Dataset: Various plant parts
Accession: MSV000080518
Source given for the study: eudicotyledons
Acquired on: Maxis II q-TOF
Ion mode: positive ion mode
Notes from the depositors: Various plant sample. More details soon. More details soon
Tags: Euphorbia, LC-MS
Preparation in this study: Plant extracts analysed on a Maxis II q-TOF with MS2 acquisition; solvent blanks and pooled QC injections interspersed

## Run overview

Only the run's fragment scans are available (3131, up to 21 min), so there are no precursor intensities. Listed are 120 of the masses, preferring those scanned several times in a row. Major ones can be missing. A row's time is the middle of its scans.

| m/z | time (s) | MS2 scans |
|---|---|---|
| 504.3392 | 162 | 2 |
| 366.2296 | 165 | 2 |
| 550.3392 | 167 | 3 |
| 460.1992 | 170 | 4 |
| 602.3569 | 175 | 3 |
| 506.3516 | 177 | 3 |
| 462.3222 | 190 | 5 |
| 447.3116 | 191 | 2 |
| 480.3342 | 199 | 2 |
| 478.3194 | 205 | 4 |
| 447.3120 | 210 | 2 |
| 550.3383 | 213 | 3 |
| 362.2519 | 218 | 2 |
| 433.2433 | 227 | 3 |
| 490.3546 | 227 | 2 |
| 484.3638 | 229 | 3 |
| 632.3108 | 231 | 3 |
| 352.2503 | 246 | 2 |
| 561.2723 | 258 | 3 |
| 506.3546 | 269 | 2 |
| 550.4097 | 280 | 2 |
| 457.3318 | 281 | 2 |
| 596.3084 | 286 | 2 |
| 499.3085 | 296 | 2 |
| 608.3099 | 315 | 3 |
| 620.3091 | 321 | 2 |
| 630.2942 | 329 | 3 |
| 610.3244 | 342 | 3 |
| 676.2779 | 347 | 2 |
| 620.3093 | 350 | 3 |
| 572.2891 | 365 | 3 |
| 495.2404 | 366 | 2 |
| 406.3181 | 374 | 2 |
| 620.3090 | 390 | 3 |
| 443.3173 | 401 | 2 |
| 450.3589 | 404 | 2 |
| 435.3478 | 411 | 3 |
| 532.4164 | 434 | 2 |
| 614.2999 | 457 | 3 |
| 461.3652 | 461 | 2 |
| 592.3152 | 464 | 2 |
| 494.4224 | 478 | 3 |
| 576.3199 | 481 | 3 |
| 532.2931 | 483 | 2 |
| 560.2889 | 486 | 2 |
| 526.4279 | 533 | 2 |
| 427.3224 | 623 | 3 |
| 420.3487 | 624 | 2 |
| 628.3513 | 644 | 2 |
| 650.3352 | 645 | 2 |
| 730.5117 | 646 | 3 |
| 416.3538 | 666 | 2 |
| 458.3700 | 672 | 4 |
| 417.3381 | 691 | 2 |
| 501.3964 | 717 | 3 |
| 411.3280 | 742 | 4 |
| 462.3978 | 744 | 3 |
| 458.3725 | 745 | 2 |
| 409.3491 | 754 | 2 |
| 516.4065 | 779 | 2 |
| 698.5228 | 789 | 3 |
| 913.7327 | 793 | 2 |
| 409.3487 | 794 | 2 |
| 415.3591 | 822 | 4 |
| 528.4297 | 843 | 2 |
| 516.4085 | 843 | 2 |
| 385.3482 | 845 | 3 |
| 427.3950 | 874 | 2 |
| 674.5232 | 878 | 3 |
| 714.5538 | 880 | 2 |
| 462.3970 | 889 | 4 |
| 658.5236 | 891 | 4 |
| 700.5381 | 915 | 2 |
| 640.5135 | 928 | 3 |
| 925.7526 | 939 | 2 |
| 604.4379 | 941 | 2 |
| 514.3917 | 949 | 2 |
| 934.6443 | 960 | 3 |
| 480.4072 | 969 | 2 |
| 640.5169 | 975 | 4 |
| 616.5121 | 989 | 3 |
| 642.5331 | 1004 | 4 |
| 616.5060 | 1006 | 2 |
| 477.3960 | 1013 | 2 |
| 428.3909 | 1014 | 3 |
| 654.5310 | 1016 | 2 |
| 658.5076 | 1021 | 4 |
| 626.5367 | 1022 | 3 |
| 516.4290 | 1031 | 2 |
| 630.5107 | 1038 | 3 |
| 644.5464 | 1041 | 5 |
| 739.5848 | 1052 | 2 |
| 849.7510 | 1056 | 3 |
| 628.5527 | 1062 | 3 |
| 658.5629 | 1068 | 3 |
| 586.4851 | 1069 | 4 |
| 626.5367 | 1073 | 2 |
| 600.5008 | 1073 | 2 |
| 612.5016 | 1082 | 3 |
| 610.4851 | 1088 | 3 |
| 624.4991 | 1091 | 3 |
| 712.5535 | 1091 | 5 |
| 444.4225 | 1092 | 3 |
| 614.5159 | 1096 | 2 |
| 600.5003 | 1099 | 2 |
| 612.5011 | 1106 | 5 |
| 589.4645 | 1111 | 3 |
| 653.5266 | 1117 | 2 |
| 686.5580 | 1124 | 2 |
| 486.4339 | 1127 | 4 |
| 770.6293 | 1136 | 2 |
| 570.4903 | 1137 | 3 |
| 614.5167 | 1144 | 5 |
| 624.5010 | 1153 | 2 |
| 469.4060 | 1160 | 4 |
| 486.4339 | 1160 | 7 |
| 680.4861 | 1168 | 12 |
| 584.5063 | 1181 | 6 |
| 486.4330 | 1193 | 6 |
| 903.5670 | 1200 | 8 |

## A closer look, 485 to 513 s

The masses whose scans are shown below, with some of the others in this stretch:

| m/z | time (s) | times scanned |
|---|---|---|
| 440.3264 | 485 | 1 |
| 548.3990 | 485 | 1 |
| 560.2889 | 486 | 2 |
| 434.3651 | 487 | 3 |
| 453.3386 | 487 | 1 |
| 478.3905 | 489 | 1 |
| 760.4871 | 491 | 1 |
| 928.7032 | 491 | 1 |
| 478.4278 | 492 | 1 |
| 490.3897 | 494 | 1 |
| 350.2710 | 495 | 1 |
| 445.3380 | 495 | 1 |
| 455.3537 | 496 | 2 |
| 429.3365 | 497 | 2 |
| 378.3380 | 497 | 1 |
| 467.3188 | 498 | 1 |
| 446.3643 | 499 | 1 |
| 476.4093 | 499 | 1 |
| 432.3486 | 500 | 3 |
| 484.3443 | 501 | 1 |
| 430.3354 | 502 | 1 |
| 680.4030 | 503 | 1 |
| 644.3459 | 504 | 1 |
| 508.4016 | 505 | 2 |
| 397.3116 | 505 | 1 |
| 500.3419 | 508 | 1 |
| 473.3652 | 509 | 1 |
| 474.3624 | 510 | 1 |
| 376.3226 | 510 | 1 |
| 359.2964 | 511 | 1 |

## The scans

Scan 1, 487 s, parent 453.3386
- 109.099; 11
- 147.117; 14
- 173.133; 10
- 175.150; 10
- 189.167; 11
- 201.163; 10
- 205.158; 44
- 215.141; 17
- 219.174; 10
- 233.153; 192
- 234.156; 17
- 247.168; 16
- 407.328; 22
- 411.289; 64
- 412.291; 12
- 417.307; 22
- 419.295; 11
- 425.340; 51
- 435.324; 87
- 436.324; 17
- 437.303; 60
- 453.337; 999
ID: The ion is C30H45O3+.
Peak assignments:
  453.337 = C30H45O3+ (precursor)
  437.303 = C29H41O3+ (loss of CH4)
  435.324 = C30H43O2+ (loss of H2O)
  425.340 = C29H45O2+ (loss of CO)
  419.295 = C29H39O2+
  411.289 = C27H39O3+ (loss of C3H6)
  247.168 = C16H23O2+
  233.153 = C15H21O2+
  219.174 = C15H23O+
  205.158 = C14H21O+
  201.163 = C15H21+
  173.133 = C13H17+
  147.117 = C11H15+

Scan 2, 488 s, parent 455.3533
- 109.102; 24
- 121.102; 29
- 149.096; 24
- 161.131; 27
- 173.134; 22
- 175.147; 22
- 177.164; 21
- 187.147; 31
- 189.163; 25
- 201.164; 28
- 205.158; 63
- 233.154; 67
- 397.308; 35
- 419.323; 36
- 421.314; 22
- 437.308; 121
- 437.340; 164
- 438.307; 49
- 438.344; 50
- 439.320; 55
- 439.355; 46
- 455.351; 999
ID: The ion is C30H47O3+.
Ranked candidates for C30H46O3 [M+H]+:
  CC1(C)CCC23CCC4(C)C(=CCC5C6(C)CCC(O)C(C)(C)C6CCC54C)C2C1OC3=O (0.05)
  Abruslactone A, CC12CC(OC1=O)C1(C)CCC3(C)C(=CCC4C5(C)CCC(O)C(C)(C)C5CCC43C)C1C2 (0.05)
  Ganoderic Acid Y, CC(=CCCC(C)C1CCC2(C)C3=CCC4C(C)(CCC(O)C4(C)C)C3=CCC12C)C(=O)O (0.03)
  other (0.87)
Peak assignments:
  455.351 = C30H47O3+ (precursor)
  439.320 = C29H43O3+ (loss of CH4)
  437.340 = C30H45O2+ (loss of H2O)
  397.308 = C27H41O2+ (loss of C3H6O)
  233.154 = C15H21O2+
  205.158 = C14H21O+
  201.164 = C15H21+
  187.147 = C14H19+
  177.164 = C13H21+
  149.096 = C10H13O+
  109.102 = C8H13+

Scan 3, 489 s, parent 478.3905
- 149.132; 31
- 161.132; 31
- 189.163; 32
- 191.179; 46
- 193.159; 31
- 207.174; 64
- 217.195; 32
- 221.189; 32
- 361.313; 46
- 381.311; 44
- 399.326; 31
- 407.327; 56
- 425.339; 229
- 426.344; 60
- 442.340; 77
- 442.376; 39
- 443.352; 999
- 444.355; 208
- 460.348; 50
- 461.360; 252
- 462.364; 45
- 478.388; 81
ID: C29H52NO4+; most likely C29H48O4 as [M+NH4]+. No structure assigned.
Peak assignments:
  478.388 = C29H52NO4+ (precursor)
  461.360 = C29H49O4+ (loss of NH3)
  443.352 = C29H47O3+ (loss of H2O + NH3)
  425.339 = C29H45O2+ (loss of 2 H2O + NH3)
  207.174 = C14H23O+

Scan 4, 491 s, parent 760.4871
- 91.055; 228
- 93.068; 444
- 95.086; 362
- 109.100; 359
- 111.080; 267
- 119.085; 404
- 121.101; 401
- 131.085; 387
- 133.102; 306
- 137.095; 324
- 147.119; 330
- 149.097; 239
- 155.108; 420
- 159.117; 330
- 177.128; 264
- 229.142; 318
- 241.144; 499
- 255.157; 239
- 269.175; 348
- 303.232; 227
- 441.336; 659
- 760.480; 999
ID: Tentative composition C39H70NO13+. This scan alone may not settle the call.
Peak assignments:
  760.480 = C39H70NO13+ (precursor)
  303.232 = C20H31O2+
  269.175 = C15H25O4+
  241.144 = C13H21O4+
  177.128 = C12H17O+
  159.117 = C12H15+
  149.097 = C10H13O+
  131.085 = C10H11+
  119.085 = C9H11+
  111.080 = C7H11O+
  95.086 = C7H11+
  91.055 = C7H7+

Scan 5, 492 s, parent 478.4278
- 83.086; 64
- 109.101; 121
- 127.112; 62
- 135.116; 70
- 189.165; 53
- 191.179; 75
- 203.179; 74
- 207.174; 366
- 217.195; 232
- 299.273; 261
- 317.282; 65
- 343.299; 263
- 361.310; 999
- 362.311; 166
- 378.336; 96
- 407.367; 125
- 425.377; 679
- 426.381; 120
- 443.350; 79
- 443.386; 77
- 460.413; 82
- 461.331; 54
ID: C30H56NO3+; most likely C30H52O3 as [M+NH4]+. No structure assigned.
Peak assignments:
  460.413 = C30H54NO2+ (loss of H2O)
  443.386 = C30H51O2+ (loss of H2O + NH3)
  425.377 = C30H49O+ (loss of 2 H2O + NH3)
  407.367 = C30H47+
  378.336 = C24H44NO2+
  361.310 = C24H41O2+
  317.282 = C22H37O+
  217.195 = C16H25+
  207.174 = C14H23O+
  127.112 = C8H15O+
  109.101 = C8H13+
  83.086 = C6H11+

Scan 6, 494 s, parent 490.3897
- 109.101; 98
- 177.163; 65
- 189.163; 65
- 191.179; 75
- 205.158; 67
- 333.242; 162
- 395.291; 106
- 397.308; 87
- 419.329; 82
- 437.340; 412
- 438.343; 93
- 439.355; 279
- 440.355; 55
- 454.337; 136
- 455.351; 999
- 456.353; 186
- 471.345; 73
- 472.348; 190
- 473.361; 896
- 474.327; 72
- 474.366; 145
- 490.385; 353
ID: C30H52NO4+; most likely C30H48O4 as [M+NH4]+. No structure assigned.
Peak assignments:
  490.385 = C30H52NO4+ (precursor)
  473.361 = C30H49O4+ (loss of NH3)
  455.351 = C30H47O3+ (loss of H2O + NH3)
  437.340 = C30H45O2+ (loss of 2 H2O + NH3)
  419.329 = C30H43O+
  397.308 = C27H41O2+
  333.242 = C21H33O3+
  205.158 = C14H21O+
  177.163 = C13H21+
  109.101 = C8H13+

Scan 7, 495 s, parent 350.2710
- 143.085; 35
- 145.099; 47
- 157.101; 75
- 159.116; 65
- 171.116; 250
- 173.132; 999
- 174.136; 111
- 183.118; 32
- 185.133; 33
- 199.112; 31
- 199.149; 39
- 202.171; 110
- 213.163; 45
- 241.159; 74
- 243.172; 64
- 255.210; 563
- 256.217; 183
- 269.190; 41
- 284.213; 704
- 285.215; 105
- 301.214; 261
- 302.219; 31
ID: The ion is C21H36NO3+.
Peak assignments:
  301.214 = C20H29O2+
  284.213 = C20H28O+•
  269.190 = C19H25O+
  255.210 = C19H27+
  202.171 = C15H22+•
  173.132 = C13H17+
  171.116 = C13H15+
  157.101 = C12H13+

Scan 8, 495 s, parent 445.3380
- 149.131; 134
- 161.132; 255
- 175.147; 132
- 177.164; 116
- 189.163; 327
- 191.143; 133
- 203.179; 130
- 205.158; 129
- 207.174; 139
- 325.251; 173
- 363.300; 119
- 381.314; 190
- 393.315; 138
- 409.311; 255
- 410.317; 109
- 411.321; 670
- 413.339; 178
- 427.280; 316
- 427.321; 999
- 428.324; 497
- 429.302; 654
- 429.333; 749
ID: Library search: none. Formula: undetermined.

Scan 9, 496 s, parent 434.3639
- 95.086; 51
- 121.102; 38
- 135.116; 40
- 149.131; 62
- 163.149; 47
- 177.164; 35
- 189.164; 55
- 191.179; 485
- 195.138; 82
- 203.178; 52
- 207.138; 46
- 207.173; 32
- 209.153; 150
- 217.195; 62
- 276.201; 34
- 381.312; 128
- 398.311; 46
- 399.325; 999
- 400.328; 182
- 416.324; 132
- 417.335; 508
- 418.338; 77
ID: The ion is C27H48NO3+.
Peak assignments:
  417.335 = C27H45O3+ (loss of NH3)
  399.325 = C27H43O2+ (loss of H2O + NH3)
  217.195 = C16H25+
  209.153 = C13H21O2+
  207.138 = C13H19O2+
  195.138 = C12H19O2+
  95.086 = C7H11+

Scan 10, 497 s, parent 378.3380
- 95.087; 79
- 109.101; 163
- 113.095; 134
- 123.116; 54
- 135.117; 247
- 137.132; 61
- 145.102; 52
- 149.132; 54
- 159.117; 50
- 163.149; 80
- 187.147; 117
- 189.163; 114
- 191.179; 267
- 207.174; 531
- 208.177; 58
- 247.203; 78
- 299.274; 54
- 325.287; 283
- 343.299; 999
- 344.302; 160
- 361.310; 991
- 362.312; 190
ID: C24H44NO2+; most likely C24H40O2 as [M+NH4]+. No structure assigned.
Ranked candidates for C24H40O2 [M+NH4]+:
  Aglaiabbreviatin C, CC(=O)C1CCC2(C)C1CCC1C3(C)CCC(O)C(C)(C)C3CCC12C (0.14)
  other (0.86)
Peak assignments:
  361.310 = C24H41O2+ (loss of NH3)
  343.299 = C24H39O+ (loss of H2O + NH3)
  325.287 = C24H37+ (loss of 2 H2O + NH3)
  299.274 = C22H35+
  207.174 = C14H23O+
  159.117 = C12H15+
  137.132 = C10H17+
  113.095 = C7H13O+
  109.101 = C8H13+

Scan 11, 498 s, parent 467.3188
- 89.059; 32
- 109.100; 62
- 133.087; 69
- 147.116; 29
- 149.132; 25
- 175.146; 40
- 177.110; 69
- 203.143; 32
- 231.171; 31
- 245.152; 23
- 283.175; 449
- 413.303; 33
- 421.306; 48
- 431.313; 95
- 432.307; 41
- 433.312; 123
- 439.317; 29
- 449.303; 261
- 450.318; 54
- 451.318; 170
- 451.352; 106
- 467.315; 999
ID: Tentative composition C30H43O4+.

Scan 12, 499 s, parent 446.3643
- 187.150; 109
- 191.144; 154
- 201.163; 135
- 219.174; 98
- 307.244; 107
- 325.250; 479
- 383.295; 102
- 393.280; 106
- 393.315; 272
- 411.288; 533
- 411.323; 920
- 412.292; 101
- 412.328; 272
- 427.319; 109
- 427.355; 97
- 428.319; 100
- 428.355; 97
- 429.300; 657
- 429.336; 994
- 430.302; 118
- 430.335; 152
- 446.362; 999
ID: The ion is C28H48NO3+.

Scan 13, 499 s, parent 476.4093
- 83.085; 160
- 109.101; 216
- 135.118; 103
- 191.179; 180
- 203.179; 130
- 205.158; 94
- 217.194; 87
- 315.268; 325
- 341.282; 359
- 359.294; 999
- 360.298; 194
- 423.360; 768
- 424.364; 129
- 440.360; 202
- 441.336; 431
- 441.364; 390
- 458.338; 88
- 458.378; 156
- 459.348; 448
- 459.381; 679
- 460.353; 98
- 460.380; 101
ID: Tentative composition C30H54NO3+. This scan alone may not settle the call.
Peak assignments:
  460.380 = C29H50NO3+ (loss of CH4)
  459.381 = C30H51O3+ (loss of NH3)
  458.378 = C30H50O3+•
  423.360 = C30H47O+ (loss of 2 H2O + NH3)
  359.294 = C24H39O2+
  315.268 = C22H35O+
  217.194 = C16H25+
  205.158 = C14H21O+
  109.101 = C8H13+
  83.085 = C6H11+

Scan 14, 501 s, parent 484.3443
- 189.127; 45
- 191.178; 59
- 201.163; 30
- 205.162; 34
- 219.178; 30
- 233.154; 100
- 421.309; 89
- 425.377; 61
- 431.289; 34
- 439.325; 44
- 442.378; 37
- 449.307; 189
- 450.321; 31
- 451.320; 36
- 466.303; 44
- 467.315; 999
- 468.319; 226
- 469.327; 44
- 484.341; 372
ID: Tentative composition C30H46NO4+.
Peak assignments:
  484.341 = C30H46NO4+ (precursor)
  467.315 = C30H43O4+ (loss of NH3)
  449.307 = C30H41O3+ (loss of H2O + NH3)
  421.309 = C29H41O2+ (loss of CH5NO2)
  233.154 = C15H21O2+
  189.127 = C13H17O+

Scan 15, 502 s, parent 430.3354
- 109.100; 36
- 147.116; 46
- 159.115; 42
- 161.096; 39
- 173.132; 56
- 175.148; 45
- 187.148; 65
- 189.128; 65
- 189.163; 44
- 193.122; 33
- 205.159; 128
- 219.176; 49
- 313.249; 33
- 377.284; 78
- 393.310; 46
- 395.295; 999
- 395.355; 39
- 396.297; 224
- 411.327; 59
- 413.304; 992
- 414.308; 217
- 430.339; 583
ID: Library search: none. Formula candidates: C27H44NO3+, score 0.72. The first would be C27H43NO3 as [M+H]+. If C27H44NO3+: assigned product ions: 413.304 C27H41O3+, 395.295 C27H39O2+, 377.284 C27H37O+, 205.159 C14H21O+, 189.128 C13H17O+, 187.148 C14H19+, 173.132 C13H17+. Precursor loses H2O + NH3 to 395.295.

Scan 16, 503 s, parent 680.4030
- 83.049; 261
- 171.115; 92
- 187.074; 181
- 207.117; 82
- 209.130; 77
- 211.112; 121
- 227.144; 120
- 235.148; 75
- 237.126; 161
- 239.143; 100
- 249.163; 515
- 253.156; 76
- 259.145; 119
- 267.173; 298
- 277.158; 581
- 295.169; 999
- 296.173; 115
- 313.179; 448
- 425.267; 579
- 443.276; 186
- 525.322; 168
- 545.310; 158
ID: Tentative composition C36H58NO11+.
Peak assignments:
  545.310 = C31H45O8+
  425.267 = C27H37O4+
  313.179 = C20H25O3+
  295.169 = C20H23O2+
  277.158 = C20H21O+
  267.173 = C19H23O+
  249.163 = C19H21+
  239.143 = C17H19O+
  235.148 = C18H19+
  227.144 = C16H19O+
  211.112 = C15H15O+
  207.117 = C16H15+
  83.049 = C5H7O+

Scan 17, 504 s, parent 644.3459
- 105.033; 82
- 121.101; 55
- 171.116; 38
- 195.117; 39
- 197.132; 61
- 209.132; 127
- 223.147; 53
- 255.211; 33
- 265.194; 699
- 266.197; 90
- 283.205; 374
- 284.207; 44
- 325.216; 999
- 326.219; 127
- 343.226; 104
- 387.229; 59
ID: C35H50NO10+; most likely C35H46O10 as [M+NH4]+. No structure assigned.
Peak assignments:
  387.229 = C27H31O2+
  343.226 = C22H31O3+
  325.216 = C22H29O2+
  283.205 = C20H27O+
  265.194 = C20H25+
  223.147 = C17H19+
  209.132 = C16H17+
  197.132 = C15H17+
  105.033 = C7H5O+

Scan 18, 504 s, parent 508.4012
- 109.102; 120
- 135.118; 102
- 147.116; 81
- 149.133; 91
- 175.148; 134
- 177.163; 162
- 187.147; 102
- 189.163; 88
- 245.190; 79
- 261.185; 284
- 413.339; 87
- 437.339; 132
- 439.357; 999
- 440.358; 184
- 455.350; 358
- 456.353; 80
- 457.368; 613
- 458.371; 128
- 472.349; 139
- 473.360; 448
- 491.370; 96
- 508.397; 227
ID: C30H54NO5+; most likely C30H50O5 as [M+NH4]+. No structure assigned.

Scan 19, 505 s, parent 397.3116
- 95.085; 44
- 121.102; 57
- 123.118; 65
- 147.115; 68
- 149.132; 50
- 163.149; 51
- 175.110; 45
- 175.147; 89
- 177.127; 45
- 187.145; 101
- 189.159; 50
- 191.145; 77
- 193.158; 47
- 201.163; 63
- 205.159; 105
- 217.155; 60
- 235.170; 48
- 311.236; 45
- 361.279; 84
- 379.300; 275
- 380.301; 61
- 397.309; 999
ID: The ion is C27H41O2+.

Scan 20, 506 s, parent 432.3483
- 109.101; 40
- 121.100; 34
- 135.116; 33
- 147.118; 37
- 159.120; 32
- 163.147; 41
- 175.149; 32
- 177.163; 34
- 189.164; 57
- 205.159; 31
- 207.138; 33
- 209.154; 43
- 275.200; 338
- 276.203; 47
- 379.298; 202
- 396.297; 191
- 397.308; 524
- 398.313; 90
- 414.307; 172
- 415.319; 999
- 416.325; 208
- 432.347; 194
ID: C27H46NO3+; most likely C27H42O3 as [M+NH4]+. No structure assigned.
Peak assignments:
  432.347 = C27H46NO3+ (precursor)
  415.319 = C27H43O3+ (loss of NH3)
  397.308 = C27H41O2+ (loss of H2O + NH3)
  379.298 = C27H39O+ (loss of 2 H2O + NH3)
  275.200 = C18H27O2+
  209.154 = C13H21O2+
  109.101 = C8H13+

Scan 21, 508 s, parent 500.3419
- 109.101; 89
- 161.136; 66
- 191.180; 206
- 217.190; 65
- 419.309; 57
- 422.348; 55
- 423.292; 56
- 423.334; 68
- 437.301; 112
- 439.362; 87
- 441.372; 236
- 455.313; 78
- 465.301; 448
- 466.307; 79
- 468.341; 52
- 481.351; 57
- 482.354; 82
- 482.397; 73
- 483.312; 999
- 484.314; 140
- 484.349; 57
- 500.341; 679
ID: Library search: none. Formula: undetermined. Precursor loses NH3 to 483.312, H2O + NH3 to 465.301. Small ions: 109.101 C8H13+.

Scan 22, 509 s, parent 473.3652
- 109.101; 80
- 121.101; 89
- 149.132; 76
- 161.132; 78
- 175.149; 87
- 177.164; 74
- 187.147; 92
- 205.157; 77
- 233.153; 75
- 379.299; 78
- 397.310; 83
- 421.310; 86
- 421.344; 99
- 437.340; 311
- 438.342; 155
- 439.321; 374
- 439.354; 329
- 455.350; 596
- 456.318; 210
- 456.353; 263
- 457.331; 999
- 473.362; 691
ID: The ion is C30H49O4+. This scan alone may not settle the call.
Peak assignments:
  473.362 = C30H49O4+ (precursor)
  457.331 = C29H45O4+ (loss of CH4)
  455.350 = C30H47O3+ (loss of H2O)
  439.321 = C29H43O3+
  437.340 = C30H45O2+ (loss of 2 H2O)
  421.310 = C29H41O2+
  397.310 = C27H41O2+ (loss of C3H8O2)
  379.299 = C27H39O+
  233.153 = C15H21O2+
  187.147 = C14H19+
  177.164 = C13H21+
  109.101 = C8H13+

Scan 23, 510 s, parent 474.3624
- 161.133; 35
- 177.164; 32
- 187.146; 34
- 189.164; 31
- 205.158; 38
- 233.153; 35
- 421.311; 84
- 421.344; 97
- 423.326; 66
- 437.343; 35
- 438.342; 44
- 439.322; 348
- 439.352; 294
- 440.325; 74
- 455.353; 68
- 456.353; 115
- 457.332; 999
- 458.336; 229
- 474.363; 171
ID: Tentative composition C29H48NO4+.
Peak assignments:
  474.363 = C29H48NO4+ (precursor)
  457.332 = C29H45O4+ (loss of NH3)
  439.322 = C29H43O3+ (loss of H2O + NH3)
  421.311 = C29H41O2+ (loss of 2 H2O + NH3)

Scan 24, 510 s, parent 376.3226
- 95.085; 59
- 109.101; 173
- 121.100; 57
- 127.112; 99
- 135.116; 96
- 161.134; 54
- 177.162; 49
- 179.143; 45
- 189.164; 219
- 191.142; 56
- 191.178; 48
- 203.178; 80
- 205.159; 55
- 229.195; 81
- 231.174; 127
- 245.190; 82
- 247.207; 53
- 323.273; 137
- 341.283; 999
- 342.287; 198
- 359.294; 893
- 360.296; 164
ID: C24H42NO2+; most likely C24H38O2 as [M+NH4]+. No structure assigned.
Peak assignments:
  359.294 = C24H39O2+ (loss of NH3)
  341.283 = C24H37O+ (loss of H2O + NH3)
  323.273 = C24H35+ (loss of 2 H2O + NH3)
  247.207 = C17H27O+
  245.190 = C17H25O+
  231.174 = C16H23O+
  229.195 = C17H25+
  205.159 = C14H21O+
  191.142 = C13H19O+
  179.143 = C12H19O+
  127.112 = C8H15O+
  109.101 = C8H13+
  95.085 = C7H11+

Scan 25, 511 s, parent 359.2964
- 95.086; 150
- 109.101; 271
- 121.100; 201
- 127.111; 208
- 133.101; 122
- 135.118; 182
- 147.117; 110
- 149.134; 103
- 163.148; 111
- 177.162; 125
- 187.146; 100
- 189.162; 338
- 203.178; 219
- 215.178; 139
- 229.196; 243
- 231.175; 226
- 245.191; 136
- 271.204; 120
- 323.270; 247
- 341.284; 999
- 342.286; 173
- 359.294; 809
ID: Elutes with scan 24, and together they fit one molecule, C24H38O2, as [M+NH4]+ there and [M+H]+ here. So this ion is probably C24H39O2+.
Peak assignments:
  359.294 = C24H39O2+ (precursor)
  341.284 = C24H37O+ (loss of H2O)
  245.191 = C17H25O+
  231.175 = C16H23O+
  229.196 = C17H25+
  215.178 = C16H23+
  147.117 = C11H15+
  127.111 = C8H15O+
  109.101 = C8H13+
  95.086 = C7H11+

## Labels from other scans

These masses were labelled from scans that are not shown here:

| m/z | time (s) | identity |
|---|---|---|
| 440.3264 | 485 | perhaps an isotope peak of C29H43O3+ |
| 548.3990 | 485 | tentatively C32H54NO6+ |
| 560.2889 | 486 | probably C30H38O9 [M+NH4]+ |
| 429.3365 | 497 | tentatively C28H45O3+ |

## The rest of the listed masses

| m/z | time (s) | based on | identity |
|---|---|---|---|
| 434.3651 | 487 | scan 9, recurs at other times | C27H48NO3+ (perhaps background, or a peak's tail) |
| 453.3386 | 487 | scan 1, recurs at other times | C30H45O3+ (perhaps background, or a peak's tail) |
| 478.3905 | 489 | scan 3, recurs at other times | probably C29H48O4 [M+NH4]+ (perhaps background, or a peak's tail) |
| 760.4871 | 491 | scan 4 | tentatively C39H70NO13+ |
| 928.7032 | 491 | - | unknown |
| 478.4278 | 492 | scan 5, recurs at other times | probably C30H52O3 [M+NH4]+ (perhaps background, or a peak's tail) |
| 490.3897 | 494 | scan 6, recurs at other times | probably C30H48O4 [M+NH4]+ (perhaps background, or a peak's tail) |
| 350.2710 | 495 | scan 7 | C21H36NO3+ |
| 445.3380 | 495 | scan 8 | unknown |
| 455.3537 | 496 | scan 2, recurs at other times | C30H47O3+ (perhaps background, or a peak's tail) |
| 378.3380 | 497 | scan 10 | probably C24H40O2 [M+NH4]+ |
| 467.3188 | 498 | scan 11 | tentatively C30H43O4+ |
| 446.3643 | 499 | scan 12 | probably C28H48NO3+ |
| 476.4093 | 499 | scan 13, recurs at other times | tentatively C30H54NO3+ (perhaps background, or a peak's tail) |
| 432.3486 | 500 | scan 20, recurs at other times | probably C27H42O3 [M+NH4]+ (perhaps background, or a peak's tail) |
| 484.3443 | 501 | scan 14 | tentatively C30H46NO4+ |
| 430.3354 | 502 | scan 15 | unknown |
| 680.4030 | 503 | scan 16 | tentatively C36H58NO11+ |
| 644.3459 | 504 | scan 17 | probably C35H46O10 [M+NH4]+ |
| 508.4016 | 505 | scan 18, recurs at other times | probably C30H50O5 [M+NH4]+ (perhaps background, or a peak's tail) |
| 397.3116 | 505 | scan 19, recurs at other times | probably C27H41O2+ (perhaps background, or a peak's tail) |
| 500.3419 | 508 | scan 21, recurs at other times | unknown (perhaps background, or a peak's tail) |
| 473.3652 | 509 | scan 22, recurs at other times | probably C30H49O4+ (perhaps background, or a peak's tail) |
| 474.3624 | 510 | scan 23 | tentatively C29H48NO4+ |
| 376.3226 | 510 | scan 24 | probably C24H38O2 [M+NH4]+ |
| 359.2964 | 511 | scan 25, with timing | probably [M+H]+ of the molecule that gives 376.3226 (C24H38O2) |

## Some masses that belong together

- At 510 s, 2 masses probably come from one molecule, C24H38O2: 376.3226 [M+NH4]+ and 359.2964 [M+H]+.